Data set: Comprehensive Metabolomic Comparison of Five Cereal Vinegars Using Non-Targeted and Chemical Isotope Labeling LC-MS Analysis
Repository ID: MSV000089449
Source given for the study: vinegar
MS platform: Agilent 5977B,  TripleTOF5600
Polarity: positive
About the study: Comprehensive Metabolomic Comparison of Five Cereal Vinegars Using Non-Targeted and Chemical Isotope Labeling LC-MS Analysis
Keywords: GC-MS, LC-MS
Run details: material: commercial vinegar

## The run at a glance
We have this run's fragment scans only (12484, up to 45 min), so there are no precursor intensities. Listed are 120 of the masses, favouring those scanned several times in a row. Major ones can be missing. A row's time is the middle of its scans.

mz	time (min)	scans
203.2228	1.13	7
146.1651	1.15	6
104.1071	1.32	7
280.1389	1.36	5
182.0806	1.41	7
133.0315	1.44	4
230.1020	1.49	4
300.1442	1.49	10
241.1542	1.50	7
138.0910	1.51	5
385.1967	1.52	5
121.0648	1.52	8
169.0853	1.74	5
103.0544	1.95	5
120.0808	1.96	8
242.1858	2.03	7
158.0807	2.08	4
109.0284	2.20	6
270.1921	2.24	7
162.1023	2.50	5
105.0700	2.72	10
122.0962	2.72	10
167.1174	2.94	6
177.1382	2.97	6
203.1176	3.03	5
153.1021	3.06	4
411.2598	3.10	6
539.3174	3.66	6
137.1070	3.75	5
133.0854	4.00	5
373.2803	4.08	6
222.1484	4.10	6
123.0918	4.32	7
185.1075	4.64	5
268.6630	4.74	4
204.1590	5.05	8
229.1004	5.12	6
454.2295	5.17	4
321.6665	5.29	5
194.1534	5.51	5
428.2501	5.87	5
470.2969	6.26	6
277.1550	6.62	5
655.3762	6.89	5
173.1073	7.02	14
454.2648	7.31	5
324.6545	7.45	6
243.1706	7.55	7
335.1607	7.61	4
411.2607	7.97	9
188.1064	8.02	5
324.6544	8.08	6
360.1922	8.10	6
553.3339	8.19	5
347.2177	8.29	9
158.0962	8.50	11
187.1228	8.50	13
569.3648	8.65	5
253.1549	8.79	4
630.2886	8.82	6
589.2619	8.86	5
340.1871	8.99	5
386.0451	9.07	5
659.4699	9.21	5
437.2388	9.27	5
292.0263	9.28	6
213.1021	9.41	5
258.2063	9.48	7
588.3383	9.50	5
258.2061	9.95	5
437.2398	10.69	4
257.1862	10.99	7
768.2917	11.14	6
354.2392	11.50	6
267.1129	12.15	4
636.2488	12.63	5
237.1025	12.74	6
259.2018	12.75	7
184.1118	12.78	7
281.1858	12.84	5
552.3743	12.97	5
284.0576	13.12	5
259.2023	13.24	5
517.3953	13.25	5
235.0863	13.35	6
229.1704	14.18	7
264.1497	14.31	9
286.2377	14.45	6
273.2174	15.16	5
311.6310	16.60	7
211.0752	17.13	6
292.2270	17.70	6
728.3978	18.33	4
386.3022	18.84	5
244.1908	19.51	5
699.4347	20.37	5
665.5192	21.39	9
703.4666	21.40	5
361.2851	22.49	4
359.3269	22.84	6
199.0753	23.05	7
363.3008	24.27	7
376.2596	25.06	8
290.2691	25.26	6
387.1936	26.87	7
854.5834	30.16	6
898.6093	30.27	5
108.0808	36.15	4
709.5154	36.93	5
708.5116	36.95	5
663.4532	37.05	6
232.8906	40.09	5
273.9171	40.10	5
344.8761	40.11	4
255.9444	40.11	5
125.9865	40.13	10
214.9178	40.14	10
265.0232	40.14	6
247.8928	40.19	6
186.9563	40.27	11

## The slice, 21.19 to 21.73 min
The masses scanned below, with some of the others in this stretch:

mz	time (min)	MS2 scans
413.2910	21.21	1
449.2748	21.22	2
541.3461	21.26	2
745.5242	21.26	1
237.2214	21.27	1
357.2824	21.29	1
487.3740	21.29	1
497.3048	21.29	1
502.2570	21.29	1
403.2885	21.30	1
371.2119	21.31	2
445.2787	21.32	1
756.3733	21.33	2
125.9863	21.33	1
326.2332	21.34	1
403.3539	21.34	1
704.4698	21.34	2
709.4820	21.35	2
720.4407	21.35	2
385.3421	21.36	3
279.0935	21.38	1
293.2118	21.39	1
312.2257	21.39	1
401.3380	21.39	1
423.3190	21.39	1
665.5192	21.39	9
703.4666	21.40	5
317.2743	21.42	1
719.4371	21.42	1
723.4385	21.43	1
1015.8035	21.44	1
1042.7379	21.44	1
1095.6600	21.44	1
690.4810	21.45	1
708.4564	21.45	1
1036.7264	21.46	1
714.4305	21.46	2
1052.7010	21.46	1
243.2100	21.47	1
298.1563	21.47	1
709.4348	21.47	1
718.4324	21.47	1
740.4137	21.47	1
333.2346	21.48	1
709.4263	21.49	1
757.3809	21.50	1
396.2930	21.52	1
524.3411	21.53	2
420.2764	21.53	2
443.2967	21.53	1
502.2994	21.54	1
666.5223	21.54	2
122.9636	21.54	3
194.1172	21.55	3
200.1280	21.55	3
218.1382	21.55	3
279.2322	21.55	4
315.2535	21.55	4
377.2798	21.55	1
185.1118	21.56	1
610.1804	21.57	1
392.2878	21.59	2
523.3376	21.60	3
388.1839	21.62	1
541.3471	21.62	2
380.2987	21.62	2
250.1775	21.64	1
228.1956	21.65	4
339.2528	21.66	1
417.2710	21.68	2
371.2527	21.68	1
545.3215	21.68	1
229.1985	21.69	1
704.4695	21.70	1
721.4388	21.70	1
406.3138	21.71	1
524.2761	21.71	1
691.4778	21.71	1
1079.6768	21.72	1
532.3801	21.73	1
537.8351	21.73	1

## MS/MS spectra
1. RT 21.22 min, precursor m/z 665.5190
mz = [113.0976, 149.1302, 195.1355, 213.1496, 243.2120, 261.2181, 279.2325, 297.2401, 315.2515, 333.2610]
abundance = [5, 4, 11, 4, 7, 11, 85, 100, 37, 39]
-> Best ion formula, uncertain: C36H73O10+. This ion alone may not settle the call.

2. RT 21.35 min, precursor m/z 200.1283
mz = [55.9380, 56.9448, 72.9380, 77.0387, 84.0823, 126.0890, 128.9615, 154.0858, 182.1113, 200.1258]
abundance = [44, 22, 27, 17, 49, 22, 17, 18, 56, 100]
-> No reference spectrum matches. Formula: undetermined. Precursor loses C2H6O to 154.0858.

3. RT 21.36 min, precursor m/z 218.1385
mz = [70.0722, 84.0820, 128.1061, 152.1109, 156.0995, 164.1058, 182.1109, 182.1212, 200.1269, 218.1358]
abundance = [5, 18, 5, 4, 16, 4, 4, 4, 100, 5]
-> Best ion formula, uncertain: C10H20NO4+. This ion alone may not settle the call.
Peak formulas, by exact mass:
200.1269 = C10H18NO3+ (H2O lost)
128.1061 = C7H14NO+ (C3H6O3 lost)
84.0820 = C5H10N+

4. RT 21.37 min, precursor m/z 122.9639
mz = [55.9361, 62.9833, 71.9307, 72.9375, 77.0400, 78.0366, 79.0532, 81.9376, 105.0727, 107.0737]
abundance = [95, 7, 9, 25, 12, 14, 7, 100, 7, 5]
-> Reads as inorganic or metal-containing ion.

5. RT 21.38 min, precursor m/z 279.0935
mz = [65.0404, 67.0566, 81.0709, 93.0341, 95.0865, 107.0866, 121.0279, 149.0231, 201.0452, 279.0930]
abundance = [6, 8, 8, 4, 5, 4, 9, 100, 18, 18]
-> Ion formula C18H16OP+; adduct and structure open. Some main peaks are unassigned, so the spectrum may be mixed.

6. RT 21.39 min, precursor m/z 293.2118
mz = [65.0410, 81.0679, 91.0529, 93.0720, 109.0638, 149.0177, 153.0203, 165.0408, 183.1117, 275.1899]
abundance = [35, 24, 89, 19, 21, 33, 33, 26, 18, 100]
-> Best ion formula, uncertain: C18H29O3+. A better scan would help confirm this.

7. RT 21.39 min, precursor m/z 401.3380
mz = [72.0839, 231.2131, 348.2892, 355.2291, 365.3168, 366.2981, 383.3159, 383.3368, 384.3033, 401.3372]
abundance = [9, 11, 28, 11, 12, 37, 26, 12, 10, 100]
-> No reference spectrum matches. Formula: undetermined. Precursor loses 2 H2O to 365.3168.

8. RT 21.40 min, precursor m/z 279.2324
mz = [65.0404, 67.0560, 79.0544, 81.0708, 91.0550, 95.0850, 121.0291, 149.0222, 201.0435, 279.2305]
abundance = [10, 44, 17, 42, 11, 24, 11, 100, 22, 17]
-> Ion formula C18H31O2+; adduct and structure open. A better scan would help confirm this. Some main peaks are unassigned, so the spectrum may be mixed.

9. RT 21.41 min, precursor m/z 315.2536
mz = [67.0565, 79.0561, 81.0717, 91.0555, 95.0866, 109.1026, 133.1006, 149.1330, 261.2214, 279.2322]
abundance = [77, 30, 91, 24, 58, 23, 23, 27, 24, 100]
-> C18H35O4+; most likely C18H34O4 as [M+H]+. No structure assigned. Likely class: Fatty Acyls.
Peak formulas, by exact mass:
279.2322 = C18H31O2+ (2 H2O lost)
261.2214 = C18H29O+ (3 H2O lost)
149.1330 = C11H17+
133.1006 = C10H13+
95.0866 = C7H11+
91.0555 = C7H7+

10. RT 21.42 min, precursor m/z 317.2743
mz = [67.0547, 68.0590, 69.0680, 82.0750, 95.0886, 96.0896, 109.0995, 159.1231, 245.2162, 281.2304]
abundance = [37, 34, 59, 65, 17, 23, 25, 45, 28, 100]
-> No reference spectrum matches. Formula: undetermined. Small ions: 67.0547 C5H7+.

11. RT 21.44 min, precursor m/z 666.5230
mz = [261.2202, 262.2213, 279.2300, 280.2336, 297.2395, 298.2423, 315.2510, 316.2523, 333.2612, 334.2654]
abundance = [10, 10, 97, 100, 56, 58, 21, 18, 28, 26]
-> Ion formula C36H73O10+; adduct and structure open. What was isolated is the M+1 isotope of that ion.

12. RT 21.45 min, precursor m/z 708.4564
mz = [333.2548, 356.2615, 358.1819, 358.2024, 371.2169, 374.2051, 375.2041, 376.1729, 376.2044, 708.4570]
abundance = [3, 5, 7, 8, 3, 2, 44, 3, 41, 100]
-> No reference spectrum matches. Ranked ion formulas (unconfirmed): C39H67NO8P+ 0.12.

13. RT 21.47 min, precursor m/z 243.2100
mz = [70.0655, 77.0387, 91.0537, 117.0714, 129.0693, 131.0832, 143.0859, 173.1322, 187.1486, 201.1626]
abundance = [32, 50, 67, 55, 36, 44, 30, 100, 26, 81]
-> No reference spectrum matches. Formula: undetermined. Precursor loses C3H6 to 201.1626, C4H8 to 187.1486. Small ions: 173.1322 C13H17+, 143.0859 C11H11+, 77.0387 C6H5+.

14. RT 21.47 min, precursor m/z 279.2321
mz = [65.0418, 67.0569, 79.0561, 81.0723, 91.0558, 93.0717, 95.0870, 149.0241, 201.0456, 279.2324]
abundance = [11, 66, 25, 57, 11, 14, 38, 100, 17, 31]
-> Ion formula C18H31O2+; adduct and structure open. A better scan would help confirm this. Some main peaks are unassigned, so the spectrum may be mixed.

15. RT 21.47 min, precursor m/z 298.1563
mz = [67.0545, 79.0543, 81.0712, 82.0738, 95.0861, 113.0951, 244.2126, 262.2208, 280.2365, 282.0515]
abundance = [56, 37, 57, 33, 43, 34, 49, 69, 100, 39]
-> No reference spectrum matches. Formula: undetermined. Small ions: 95.0861 C7H11+, 79.0543 C6H7+, 67.0545 C5H7+.

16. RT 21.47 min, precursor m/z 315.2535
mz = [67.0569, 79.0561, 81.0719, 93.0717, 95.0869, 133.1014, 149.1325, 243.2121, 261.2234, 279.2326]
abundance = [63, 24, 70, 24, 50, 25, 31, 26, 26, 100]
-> Ion formula C18H35O4+; adduct and structure open. This ion alone may not settle the call.

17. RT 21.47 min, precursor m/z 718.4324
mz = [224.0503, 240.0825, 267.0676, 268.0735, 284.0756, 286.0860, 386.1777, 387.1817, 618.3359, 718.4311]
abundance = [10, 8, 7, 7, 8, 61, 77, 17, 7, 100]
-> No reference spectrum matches. Ranked ion formulas (unconfirmed): C43H60NO8+ 0.13.

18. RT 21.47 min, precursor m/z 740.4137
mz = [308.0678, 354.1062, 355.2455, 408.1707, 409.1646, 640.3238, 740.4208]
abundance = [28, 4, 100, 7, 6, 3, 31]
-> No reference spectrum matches. Ranked ion formulas (unconfirmed): C38H63NO11P+ 0.08.

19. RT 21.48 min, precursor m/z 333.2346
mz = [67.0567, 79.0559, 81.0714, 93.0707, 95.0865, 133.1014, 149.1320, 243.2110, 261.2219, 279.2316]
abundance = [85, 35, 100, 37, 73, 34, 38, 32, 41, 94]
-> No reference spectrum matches. Formula: undetermined. Small ions: 133.1014 C10H13+, 95.0865 C7H11+, 93.0707 C7H9+.

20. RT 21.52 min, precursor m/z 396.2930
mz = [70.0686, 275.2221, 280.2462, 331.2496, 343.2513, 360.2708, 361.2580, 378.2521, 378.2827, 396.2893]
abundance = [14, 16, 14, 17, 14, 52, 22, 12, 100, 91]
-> Best ion formula, uncertain: C22H39N2O4+. What was isolated is the M+1 isotope of that ion.

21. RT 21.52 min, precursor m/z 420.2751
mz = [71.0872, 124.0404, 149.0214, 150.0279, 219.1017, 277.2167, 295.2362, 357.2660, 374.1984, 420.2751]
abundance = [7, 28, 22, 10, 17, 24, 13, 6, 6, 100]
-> Best ion formula, uncertain: C24H38NO5+.

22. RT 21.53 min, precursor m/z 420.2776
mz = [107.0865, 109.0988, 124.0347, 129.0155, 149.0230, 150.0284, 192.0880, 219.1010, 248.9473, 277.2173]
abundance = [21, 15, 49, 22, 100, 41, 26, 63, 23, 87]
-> Best ion formula, uncertain: C24H38NO5+. A better scan would help confirm this.
Peak formulas, by exact mass:
277.2173 = C18H29O2+
219.1010 = C13H15O3+
192.0880 = C7H14NO5+
149.0230 = C8H5O3+
107.0865 = C8H11+

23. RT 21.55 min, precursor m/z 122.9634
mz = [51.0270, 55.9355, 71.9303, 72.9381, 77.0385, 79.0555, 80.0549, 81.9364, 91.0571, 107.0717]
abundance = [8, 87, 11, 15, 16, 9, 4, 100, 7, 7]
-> Reads as inorganic or metal-containing ion.

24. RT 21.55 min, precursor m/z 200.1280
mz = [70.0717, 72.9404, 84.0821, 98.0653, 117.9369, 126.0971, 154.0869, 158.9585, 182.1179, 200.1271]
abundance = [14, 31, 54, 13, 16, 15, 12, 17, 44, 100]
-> C10H18NO3+; most likely C10H17NO3 as [M+H]+. No structure assigned.

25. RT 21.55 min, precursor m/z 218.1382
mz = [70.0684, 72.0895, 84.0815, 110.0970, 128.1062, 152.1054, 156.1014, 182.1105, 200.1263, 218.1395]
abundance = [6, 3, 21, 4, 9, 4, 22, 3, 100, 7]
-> Best ion formula, uncertain: C10H20NO4+. This ion alone may not settle the call.

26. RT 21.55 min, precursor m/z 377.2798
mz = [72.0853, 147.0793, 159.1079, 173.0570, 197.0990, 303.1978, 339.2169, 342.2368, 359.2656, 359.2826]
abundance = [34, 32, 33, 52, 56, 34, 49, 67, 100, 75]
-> Best ion formula, uncertain: C22H37N2O3+.

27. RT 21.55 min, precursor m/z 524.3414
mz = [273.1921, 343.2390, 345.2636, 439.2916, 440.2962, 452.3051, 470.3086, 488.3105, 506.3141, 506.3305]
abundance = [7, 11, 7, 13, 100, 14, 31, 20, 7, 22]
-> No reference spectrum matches. Formula: undetermined. Precursor loses H2O to 506.3305, 3 H2O to 470.3086.

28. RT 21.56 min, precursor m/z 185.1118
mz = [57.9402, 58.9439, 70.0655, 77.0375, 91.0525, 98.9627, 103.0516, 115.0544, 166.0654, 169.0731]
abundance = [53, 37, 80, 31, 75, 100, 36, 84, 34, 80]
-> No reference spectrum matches. Formula: undetermined. Small ions: 70.0655 C4H8N+. Commonly read as 70.0655 (proline immonium), though other structures fit.

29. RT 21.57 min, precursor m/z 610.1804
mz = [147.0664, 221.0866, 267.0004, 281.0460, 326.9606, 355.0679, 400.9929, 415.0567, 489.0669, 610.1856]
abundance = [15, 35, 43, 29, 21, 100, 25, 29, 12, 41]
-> Reads as siloxane background ion.

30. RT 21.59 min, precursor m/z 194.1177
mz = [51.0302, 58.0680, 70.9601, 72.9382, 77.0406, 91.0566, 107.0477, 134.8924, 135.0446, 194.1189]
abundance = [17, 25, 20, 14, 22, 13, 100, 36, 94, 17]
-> Best ion formula, uncertain: C11H16NO2+. The call may need more than this one scan.

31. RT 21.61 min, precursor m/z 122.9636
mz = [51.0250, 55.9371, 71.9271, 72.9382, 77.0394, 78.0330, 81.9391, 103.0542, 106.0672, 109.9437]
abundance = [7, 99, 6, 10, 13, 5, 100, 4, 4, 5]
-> Reads as inorganic or metal-containing ion.

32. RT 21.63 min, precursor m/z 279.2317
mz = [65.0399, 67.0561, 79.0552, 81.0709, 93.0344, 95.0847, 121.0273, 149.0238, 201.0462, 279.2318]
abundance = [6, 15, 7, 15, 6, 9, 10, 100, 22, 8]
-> Ion formula C18H31O2+; adduct and structure open. Some main peaks are unassigned, so the spectrum may be mixed.

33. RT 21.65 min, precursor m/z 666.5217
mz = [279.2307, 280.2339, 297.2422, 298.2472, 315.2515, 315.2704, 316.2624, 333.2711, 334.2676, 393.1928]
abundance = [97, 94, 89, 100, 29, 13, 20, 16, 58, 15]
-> Ion formula C36H73O10+; adduct and structure open. What was isolated is the M+1 isotope of that ion.

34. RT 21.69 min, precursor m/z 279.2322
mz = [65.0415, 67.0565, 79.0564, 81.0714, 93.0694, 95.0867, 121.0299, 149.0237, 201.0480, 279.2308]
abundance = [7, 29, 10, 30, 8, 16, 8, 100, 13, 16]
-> Ion formula C18H31O2+; adduct and structure open. A better scan would help confirm this. Some main peaks are unassigned, so the spectrum may be mixed.

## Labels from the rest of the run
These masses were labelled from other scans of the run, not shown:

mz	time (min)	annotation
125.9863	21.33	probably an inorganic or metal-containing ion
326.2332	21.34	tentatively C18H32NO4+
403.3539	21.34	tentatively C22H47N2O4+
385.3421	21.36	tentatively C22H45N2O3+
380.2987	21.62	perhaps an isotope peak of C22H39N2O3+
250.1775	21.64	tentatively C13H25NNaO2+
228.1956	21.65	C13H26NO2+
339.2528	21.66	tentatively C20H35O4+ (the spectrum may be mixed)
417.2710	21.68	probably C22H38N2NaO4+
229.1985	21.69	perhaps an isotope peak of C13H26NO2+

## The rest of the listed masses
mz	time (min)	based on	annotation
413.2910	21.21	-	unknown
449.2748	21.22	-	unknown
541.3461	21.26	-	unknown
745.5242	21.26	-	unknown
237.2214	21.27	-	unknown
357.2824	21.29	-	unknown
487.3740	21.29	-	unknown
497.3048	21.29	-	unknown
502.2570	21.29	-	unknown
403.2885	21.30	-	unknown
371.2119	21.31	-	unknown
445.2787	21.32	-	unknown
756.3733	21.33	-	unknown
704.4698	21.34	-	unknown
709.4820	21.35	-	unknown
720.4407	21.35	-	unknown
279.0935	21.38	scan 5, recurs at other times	probably C18H16OP+ (the spectrum may be mixed) (perhaps background, or a peak's tail)
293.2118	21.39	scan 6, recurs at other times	tentatively C18H29O3+ (perhaps background, or a peak's tail)
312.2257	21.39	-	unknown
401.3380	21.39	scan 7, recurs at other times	unknown (perhaps background, or a peak's tail)
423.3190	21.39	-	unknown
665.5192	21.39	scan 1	tentatively C36H73O10+
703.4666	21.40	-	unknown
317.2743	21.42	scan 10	unknown
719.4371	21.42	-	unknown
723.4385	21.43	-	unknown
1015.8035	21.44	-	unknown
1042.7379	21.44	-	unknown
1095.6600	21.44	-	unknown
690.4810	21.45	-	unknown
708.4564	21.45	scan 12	unknown
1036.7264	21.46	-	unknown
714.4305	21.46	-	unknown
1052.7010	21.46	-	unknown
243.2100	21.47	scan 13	unknown
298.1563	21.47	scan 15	unknown
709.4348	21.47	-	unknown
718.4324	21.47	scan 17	unknown
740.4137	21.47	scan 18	unknown
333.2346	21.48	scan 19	unknown
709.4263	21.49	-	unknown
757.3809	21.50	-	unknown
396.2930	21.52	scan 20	perhaps an isotope peak of C22H39N2O4+
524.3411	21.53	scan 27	unknown
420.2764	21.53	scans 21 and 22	tentatively C24H38NO5+
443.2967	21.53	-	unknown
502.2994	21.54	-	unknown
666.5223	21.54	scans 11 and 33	perhaps an isotope peak of C36H73O10+
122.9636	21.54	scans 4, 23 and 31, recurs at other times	probably an inorganic or metal-containing ion (perhaps background, or a peak's tail)
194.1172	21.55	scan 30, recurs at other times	tentatively C11H16NO2+ (perhaps background, or a peak's tail)
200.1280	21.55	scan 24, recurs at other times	probably C10H17NO3 [M+H]+ (perhaps background, or a peak's tail)
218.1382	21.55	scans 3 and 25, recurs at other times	tentatively C10H20NO4+ (perhaps background, or a peak's tail)
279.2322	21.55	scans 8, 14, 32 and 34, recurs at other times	probably C18H31O2+ (the spectrum may be mixed) (perhaps background, or a peak's tail)
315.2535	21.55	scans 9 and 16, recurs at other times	probably C18H34O4 [M+H]+ (perhaps background, or a peak's tail)
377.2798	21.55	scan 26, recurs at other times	tentatively C22H37N2O3+ (perhaps background, or a peak's tail)
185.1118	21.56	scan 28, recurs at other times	unknown (perhaps background, or a peak's tail)
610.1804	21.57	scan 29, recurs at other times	probably a siloxane background ion (perhaps background, or a peak's tail)
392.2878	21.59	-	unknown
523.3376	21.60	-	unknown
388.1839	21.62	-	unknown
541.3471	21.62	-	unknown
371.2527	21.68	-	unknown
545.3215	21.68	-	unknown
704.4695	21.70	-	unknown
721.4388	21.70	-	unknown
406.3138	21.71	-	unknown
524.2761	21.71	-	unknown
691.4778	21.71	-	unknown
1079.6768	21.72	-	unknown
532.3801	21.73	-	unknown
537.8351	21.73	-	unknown